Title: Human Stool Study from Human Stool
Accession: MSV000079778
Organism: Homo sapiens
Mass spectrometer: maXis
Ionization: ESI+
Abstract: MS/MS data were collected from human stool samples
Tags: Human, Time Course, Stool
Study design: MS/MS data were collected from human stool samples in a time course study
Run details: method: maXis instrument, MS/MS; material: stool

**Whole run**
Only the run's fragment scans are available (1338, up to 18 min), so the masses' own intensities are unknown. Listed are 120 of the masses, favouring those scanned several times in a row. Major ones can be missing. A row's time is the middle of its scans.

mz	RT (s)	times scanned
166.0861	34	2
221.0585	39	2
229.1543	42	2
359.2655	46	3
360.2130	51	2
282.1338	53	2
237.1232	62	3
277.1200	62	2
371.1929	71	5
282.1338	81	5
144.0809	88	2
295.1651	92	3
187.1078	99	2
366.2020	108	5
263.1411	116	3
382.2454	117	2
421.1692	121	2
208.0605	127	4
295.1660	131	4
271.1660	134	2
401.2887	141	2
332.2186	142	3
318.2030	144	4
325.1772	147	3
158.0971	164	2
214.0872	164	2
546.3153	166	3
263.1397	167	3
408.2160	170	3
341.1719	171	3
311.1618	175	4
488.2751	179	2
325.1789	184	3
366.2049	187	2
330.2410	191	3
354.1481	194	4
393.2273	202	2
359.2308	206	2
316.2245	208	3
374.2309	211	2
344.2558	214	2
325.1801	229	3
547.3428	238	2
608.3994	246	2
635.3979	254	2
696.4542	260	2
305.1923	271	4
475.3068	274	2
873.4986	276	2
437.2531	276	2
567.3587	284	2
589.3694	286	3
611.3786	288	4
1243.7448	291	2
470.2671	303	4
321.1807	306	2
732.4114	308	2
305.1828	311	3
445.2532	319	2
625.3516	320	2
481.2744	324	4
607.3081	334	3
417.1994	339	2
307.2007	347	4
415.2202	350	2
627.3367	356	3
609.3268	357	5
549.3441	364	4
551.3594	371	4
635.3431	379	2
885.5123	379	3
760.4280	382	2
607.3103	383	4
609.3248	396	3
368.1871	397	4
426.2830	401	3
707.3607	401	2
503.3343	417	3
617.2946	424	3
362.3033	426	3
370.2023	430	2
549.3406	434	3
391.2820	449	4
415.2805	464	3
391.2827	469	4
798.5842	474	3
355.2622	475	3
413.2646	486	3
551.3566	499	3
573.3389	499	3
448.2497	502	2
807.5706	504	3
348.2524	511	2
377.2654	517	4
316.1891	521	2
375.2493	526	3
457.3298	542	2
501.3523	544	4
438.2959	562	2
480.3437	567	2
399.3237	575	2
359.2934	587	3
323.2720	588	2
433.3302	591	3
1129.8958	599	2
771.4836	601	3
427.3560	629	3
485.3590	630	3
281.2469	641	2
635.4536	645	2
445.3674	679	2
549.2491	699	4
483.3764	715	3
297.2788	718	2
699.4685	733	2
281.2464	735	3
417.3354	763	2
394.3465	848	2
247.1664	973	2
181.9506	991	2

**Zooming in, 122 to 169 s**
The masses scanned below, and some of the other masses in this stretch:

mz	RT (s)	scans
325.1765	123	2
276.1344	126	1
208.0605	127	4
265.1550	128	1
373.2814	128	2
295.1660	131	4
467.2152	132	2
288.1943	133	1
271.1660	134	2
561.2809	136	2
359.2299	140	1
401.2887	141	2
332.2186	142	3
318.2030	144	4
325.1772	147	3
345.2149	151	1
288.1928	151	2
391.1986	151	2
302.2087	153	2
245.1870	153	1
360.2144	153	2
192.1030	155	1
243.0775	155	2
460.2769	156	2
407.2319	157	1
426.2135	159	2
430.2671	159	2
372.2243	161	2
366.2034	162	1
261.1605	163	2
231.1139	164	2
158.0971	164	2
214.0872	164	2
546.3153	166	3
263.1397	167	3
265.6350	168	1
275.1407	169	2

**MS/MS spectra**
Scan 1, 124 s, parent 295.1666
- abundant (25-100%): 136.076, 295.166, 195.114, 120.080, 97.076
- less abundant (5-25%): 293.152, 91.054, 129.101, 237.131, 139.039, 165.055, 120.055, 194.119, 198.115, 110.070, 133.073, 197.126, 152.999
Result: Ion formula probably C15H23N2O4+. A better scan would help confirm this.

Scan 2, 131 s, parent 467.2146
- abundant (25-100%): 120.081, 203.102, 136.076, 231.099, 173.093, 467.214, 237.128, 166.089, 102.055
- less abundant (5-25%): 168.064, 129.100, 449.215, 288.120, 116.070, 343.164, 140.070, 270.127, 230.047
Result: Fragments with one fitting formula: 136.076 C8H10NO+, 120.081 C8H10N+, 116.070 C5H10NO2+, 102.055 C4H8NO2+. Possible markers: 136.076 (tyrosine immonium), 120.081 (phenylalanine immonium). No formula scored well. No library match.

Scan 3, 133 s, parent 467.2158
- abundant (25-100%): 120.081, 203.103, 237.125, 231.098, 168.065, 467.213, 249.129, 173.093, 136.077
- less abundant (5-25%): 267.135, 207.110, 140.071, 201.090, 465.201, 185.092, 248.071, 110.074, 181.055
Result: Fragments with one fitting formula: 140.071 C7H10NO2+, 120.081 C8H10N+. Possible markers: 120.081 (phenylalanine immonium). No formula scored well. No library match.

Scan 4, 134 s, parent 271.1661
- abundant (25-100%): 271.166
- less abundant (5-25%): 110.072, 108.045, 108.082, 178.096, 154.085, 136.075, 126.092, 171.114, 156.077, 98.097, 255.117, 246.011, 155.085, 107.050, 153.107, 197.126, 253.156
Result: Ion formula probably C18H23O2+. This spectrum alone may not be enough to confirm it.

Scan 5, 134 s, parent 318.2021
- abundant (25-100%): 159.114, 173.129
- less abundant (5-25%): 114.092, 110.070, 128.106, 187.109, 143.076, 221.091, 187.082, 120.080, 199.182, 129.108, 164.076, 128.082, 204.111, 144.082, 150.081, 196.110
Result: Ion formula probably C14H28N3O5+. A better scan would help confirm this.

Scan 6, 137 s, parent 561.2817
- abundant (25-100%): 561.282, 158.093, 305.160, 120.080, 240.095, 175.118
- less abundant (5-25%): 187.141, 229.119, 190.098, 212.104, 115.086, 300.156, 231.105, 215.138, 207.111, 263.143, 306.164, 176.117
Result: Fragments with one fitting formula: 120.080 C8H10N+, 115.086 C5H11N2O+. Possible markers: 120.080 (phenylalanine immonium). No formula scored well. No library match.

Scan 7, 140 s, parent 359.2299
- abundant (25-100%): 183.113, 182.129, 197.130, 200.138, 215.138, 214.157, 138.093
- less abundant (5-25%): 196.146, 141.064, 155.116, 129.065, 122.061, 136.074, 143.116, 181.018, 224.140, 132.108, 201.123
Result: Ion formula probably C16H31N4O5+. This spectrum alone may not be enough to confirm it.
Peak assignments: 215.138 C10H19N2O3+; 214.157 C15H20N+; 201.123 C9H17N2O3+; 200.138 C9H18N3O2+; 155.116 C8H15N2O+; 143.116 C7H15N2O+; 141.064 C6H9N2O2+; 136.074 C8H10NO+; 129.065 C5H9N2O2+

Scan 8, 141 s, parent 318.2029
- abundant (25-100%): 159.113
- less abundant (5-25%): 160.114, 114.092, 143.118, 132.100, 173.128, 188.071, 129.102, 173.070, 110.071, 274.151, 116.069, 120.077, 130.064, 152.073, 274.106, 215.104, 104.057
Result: Ion formula probably C14H28N3O5+. A better scan would help confirm this.
Peak assignments: 173.128 C8H17N2O2+; 173.070 C10H9N2O+; 159.113 C7H15N2O2+; 143.118 C7H15N2O+; 132.100 C6H14NO2+; 130.064 C9H8N+; 129.102 C6H13N2O+; 116.069 C5H10NO2+; 114.092 C6H12NO+; 110.071 C5H8N3+
Candidates for C14H27N3O5 [M+H]+, with the chance of each: 12% Ser-Val-Leu, CC(C)CC(NC(=O)C(NC(=O)C(N)CO)C(C)C)C(=O)O; 10% Ser-Val-Ile, CCC(C)C(NC(=O)C(NC(=O)C(N)CO)C(C)C)C(=O)O; 3% CC(C)CC(NC(=O)C(NC(=O)C(O)CN)C(C)C)C(=O)O; 75% not listed

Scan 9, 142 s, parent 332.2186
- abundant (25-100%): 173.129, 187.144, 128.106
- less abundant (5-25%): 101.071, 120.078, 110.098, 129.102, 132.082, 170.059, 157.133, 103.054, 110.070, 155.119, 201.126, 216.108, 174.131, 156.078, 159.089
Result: Likely formula C15H29N3O5 ([M+H]+, ion C15H30N3O5+). A better scan would help confirm this.
Peak assignments: 201.126 C14H17O+; 187.144 C9H19N2O2+; 170.059 C11H8NO+; 159.089 C10H11N2+; 157.133 C8H17N2O+; 129.102 C6H13N2O+; 128.106 C7H14NO+; 110.070 C5H8N3+; 103.054 C8H7+; 101.071 C4H9N2O+

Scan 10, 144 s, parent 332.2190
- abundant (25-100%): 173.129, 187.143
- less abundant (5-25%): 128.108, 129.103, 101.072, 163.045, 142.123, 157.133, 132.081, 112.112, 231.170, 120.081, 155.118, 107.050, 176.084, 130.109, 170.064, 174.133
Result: Likely formula C15H29N3O5 ([M+H]+, ion C15H30N3O5+). A better scan would help confirm this.
Peak assignments: 231.170 C11H23N2O3+; 187.143 C9H19N2O2+; 173.129 C8H17N2O2+; 157.133 C8H17N2O+; 155.118 C8H15N2O+; 142.123 C8H16NO+; 132.081 C9H10N+; 129.103 C6H13N2O+; 120.081 C8H10N+; 112.112 C7H14N+; 107.050 C7H7O+; 101.072 C4H9N2O+

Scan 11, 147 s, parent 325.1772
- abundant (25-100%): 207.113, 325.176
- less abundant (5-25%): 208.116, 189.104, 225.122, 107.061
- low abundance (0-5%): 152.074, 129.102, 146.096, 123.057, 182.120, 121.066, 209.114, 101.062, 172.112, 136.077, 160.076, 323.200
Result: Ion formula probably C16H25N2O5+.
Peak assignments: 325.176 C16H25N2O5+ precursor; 225.122 C11H17N2O3+; 207.113 C11H15N2O2+; 146.096 C10H12N+; 129.102 C6H13N2O+; 107.061 C6H7N2+

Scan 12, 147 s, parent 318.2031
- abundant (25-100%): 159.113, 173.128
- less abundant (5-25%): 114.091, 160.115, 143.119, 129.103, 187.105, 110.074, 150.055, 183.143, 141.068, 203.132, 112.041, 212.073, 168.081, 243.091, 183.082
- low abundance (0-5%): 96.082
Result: Ion formula probably C14H28N3O5+. A better scan would help confirm this.

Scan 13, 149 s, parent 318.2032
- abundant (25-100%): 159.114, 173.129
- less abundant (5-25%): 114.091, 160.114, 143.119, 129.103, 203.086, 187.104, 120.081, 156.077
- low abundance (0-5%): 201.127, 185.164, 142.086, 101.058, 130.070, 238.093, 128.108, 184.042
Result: Ion formula probably C14H28N3O5+. A better scan would help confirm this.

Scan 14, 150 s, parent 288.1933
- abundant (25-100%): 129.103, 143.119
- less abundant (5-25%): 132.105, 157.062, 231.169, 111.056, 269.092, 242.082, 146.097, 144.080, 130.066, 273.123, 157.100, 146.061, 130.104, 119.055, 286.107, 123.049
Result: Ion formula probably C13H26N3O4+. A better scan would help confirm this.

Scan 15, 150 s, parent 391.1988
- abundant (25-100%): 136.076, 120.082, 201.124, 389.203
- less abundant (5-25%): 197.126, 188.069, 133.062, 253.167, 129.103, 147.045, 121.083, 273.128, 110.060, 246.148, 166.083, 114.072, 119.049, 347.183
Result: Fragments with one fitting formula: 136.076 C8H10NO+, 129.103 C6H13N2O+. Possible markers: 136.076 (tyrosine immonium). No formula scored well. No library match.

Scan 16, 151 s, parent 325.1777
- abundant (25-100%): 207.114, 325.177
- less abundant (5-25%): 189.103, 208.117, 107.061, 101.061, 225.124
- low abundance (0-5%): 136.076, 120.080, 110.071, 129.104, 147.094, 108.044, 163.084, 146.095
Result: Tentative formulas, best first: C13H29N2O5S+, score 0.33. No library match.

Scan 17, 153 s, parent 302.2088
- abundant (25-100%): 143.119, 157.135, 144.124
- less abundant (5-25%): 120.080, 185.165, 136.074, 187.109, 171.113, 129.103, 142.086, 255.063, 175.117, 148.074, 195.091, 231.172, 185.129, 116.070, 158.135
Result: Ion formula probably C14H28N3O4+. A better scan would help confirm this.

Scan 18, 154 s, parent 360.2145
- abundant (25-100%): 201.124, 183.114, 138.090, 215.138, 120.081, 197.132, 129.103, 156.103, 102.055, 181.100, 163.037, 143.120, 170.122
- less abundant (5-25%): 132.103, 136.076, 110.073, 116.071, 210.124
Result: Likely formula C16H29N3O6 ([M+H]+, ion C16H30N3O6+). A better scan would help confirm this.
Peak assignments: 215.138 C10H19N2O3+; 201.124 C9H17N2O3+; 197.132 C15H17+; 181.100 C14H13+; 163.037 C9H7O3+; 138.090 C8H12NO+; 136.076 C8H10NO+; 129.103 C6H13N2O+; 120.081 C8H10N+; 116.071 C5H10NO2+; 102.055 C4H8NO2+

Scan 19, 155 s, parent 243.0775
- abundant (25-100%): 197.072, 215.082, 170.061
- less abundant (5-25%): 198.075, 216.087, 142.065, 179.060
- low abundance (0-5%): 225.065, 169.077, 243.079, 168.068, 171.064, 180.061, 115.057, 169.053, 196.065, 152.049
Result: Likely calcium adduct ion: CaC10H16N2ONa+.

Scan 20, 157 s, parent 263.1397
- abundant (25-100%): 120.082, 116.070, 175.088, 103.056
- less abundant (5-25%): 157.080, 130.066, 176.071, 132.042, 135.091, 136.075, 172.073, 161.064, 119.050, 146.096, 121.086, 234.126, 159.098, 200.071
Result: Ion formula probably C11H23N2O3S+. This spectrum alone may not be enough to confirm it.

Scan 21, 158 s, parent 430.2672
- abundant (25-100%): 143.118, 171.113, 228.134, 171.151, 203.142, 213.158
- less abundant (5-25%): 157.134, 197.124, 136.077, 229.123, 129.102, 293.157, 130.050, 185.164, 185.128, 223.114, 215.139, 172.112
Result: Fragments with one fitting formula: 172.112 C12H14N+, 157.134 C8H17N2O+, 129.102 C6H13N2O+. No formula scored well. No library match.

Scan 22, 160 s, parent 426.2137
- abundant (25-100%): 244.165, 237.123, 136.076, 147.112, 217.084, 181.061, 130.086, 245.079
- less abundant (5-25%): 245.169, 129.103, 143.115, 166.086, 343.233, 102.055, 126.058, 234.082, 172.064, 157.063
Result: Fragments with one fitting formula: 136.076 C8H10NO+, 102.055 C4H8NO2+. Possible markers: 136.076 (tyrosine immonium). No formula scored well. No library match.

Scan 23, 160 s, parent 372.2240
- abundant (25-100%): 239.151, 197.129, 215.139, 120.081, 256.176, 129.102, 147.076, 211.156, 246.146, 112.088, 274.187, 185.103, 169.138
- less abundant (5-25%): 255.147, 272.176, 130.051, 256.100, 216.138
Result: Fragments with one fitting formula: 129.102 C6H13N2O+, 120.081 C8H10N+. Possible markers: 120.081 (phenylalanine immonium). No formula scored well. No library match.

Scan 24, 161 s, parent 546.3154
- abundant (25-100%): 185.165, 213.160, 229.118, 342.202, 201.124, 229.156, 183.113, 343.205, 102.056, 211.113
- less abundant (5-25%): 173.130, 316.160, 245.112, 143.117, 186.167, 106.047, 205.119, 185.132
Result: Likely formula C24H43N5O9 ([M+H]+, ion C24H44N5O9+). A better scan would help confirm this.
Peak assignments: 343.205 C13H31N2O8+; 245.112 C10H17N2O5+; 229.118 C10H17N2O4+; 213.160 C11H21N2O2+; 205.119 C8H17N2O4+; 201.124 C9H17N2O3+; 185.132 C14H17+; 183.113 C9H15N2O2+; 173.130 C13H17+; 143.117 C7H15N2O+

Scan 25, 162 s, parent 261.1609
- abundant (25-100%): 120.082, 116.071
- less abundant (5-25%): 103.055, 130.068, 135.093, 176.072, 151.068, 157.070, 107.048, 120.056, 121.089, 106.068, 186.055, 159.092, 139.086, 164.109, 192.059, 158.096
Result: Fragments with one fitting formula: 158.096 C11H12N+, 116.071 C5H10NO2+, 103.055 C8H7+. No formula scored well. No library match.

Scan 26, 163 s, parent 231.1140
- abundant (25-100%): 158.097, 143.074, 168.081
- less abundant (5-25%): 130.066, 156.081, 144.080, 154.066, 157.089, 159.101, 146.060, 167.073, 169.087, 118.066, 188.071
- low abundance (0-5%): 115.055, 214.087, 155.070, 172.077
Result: Ion formula C13H15N2O2+; adduct and structure open.

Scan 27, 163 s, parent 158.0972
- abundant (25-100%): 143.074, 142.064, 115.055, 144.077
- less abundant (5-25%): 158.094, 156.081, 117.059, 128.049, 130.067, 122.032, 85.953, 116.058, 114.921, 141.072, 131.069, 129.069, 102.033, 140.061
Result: Ion formula probably C11H12N+. A better scan would help confirm this. Some main peaks are unassigned, so the spectrum may be mixed.

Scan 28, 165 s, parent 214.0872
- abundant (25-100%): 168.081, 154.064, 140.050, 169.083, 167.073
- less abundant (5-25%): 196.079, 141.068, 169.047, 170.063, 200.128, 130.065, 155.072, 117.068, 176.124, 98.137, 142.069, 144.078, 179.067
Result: Ion formula probably C13H12NO2+. A better scan would help confirm this.
Peak assignments: 168.081 C12H10N+ (loss of CH2O2); 154.064 C11H8N+ (loss of C2H4O2); 141.068 C11H9+ (loss of C2H3NO2); 140.050 C10H6N+ (loss of C3H6O2); 130.065 C9H8N+ (loss of C4H4O2); 117.068 C9H9+ (loss of C4H3NO2)
Candidates for C13H11NO2 [M+H]+, with the chance of each: 14% 2,3-dihydro-1H-cyclopenta[b]quinoline-9-carboxylic acid, O=C(O)c1c2c(nc3ccccc13)CCC2; 86% not listed

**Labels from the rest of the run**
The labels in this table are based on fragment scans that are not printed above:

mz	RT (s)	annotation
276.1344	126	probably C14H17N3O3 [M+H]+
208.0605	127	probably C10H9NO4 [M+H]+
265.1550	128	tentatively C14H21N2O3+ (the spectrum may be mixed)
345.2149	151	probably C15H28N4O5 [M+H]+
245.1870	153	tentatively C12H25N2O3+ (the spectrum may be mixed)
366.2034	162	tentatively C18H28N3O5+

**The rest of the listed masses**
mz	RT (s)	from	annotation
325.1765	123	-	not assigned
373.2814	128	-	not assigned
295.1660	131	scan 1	tentatively C15H23N2O4+
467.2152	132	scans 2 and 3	not assigned
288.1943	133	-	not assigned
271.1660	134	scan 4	tentatively C18H23O2+
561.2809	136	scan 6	not assigned
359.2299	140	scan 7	tentatively C16H31N4O5+
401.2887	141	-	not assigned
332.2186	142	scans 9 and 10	probably C15H29N3O5 [M+H]+
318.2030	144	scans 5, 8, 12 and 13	tentatively C14H28N3O5+
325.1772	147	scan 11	tentatively C16H25N2O5+
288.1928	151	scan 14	tentatively C13H26N3O4+
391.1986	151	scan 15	not assigned
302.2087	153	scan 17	tentatively C14H28N3O4+
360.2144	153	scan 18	probably C16H29N3O6 [M+H]+
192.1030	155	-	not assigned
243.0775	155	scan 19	probably a calcium adduct ion
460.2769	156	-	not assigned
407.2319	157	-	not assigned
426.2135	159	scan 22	not assigned
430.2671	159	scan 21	not assigned
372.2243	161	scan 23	not assigned
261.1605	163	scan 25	not assigned
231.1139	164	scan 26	probably C13H15N2O2+
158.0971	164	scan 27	tentatively C11H12N+ (the spectrum may be mixed)
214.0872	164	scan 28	tentatively C13H12NO2+
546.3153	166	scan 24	probably C24H43N5O9 [M+H]+
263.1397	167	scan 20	tentatively C11H23N2O3S+
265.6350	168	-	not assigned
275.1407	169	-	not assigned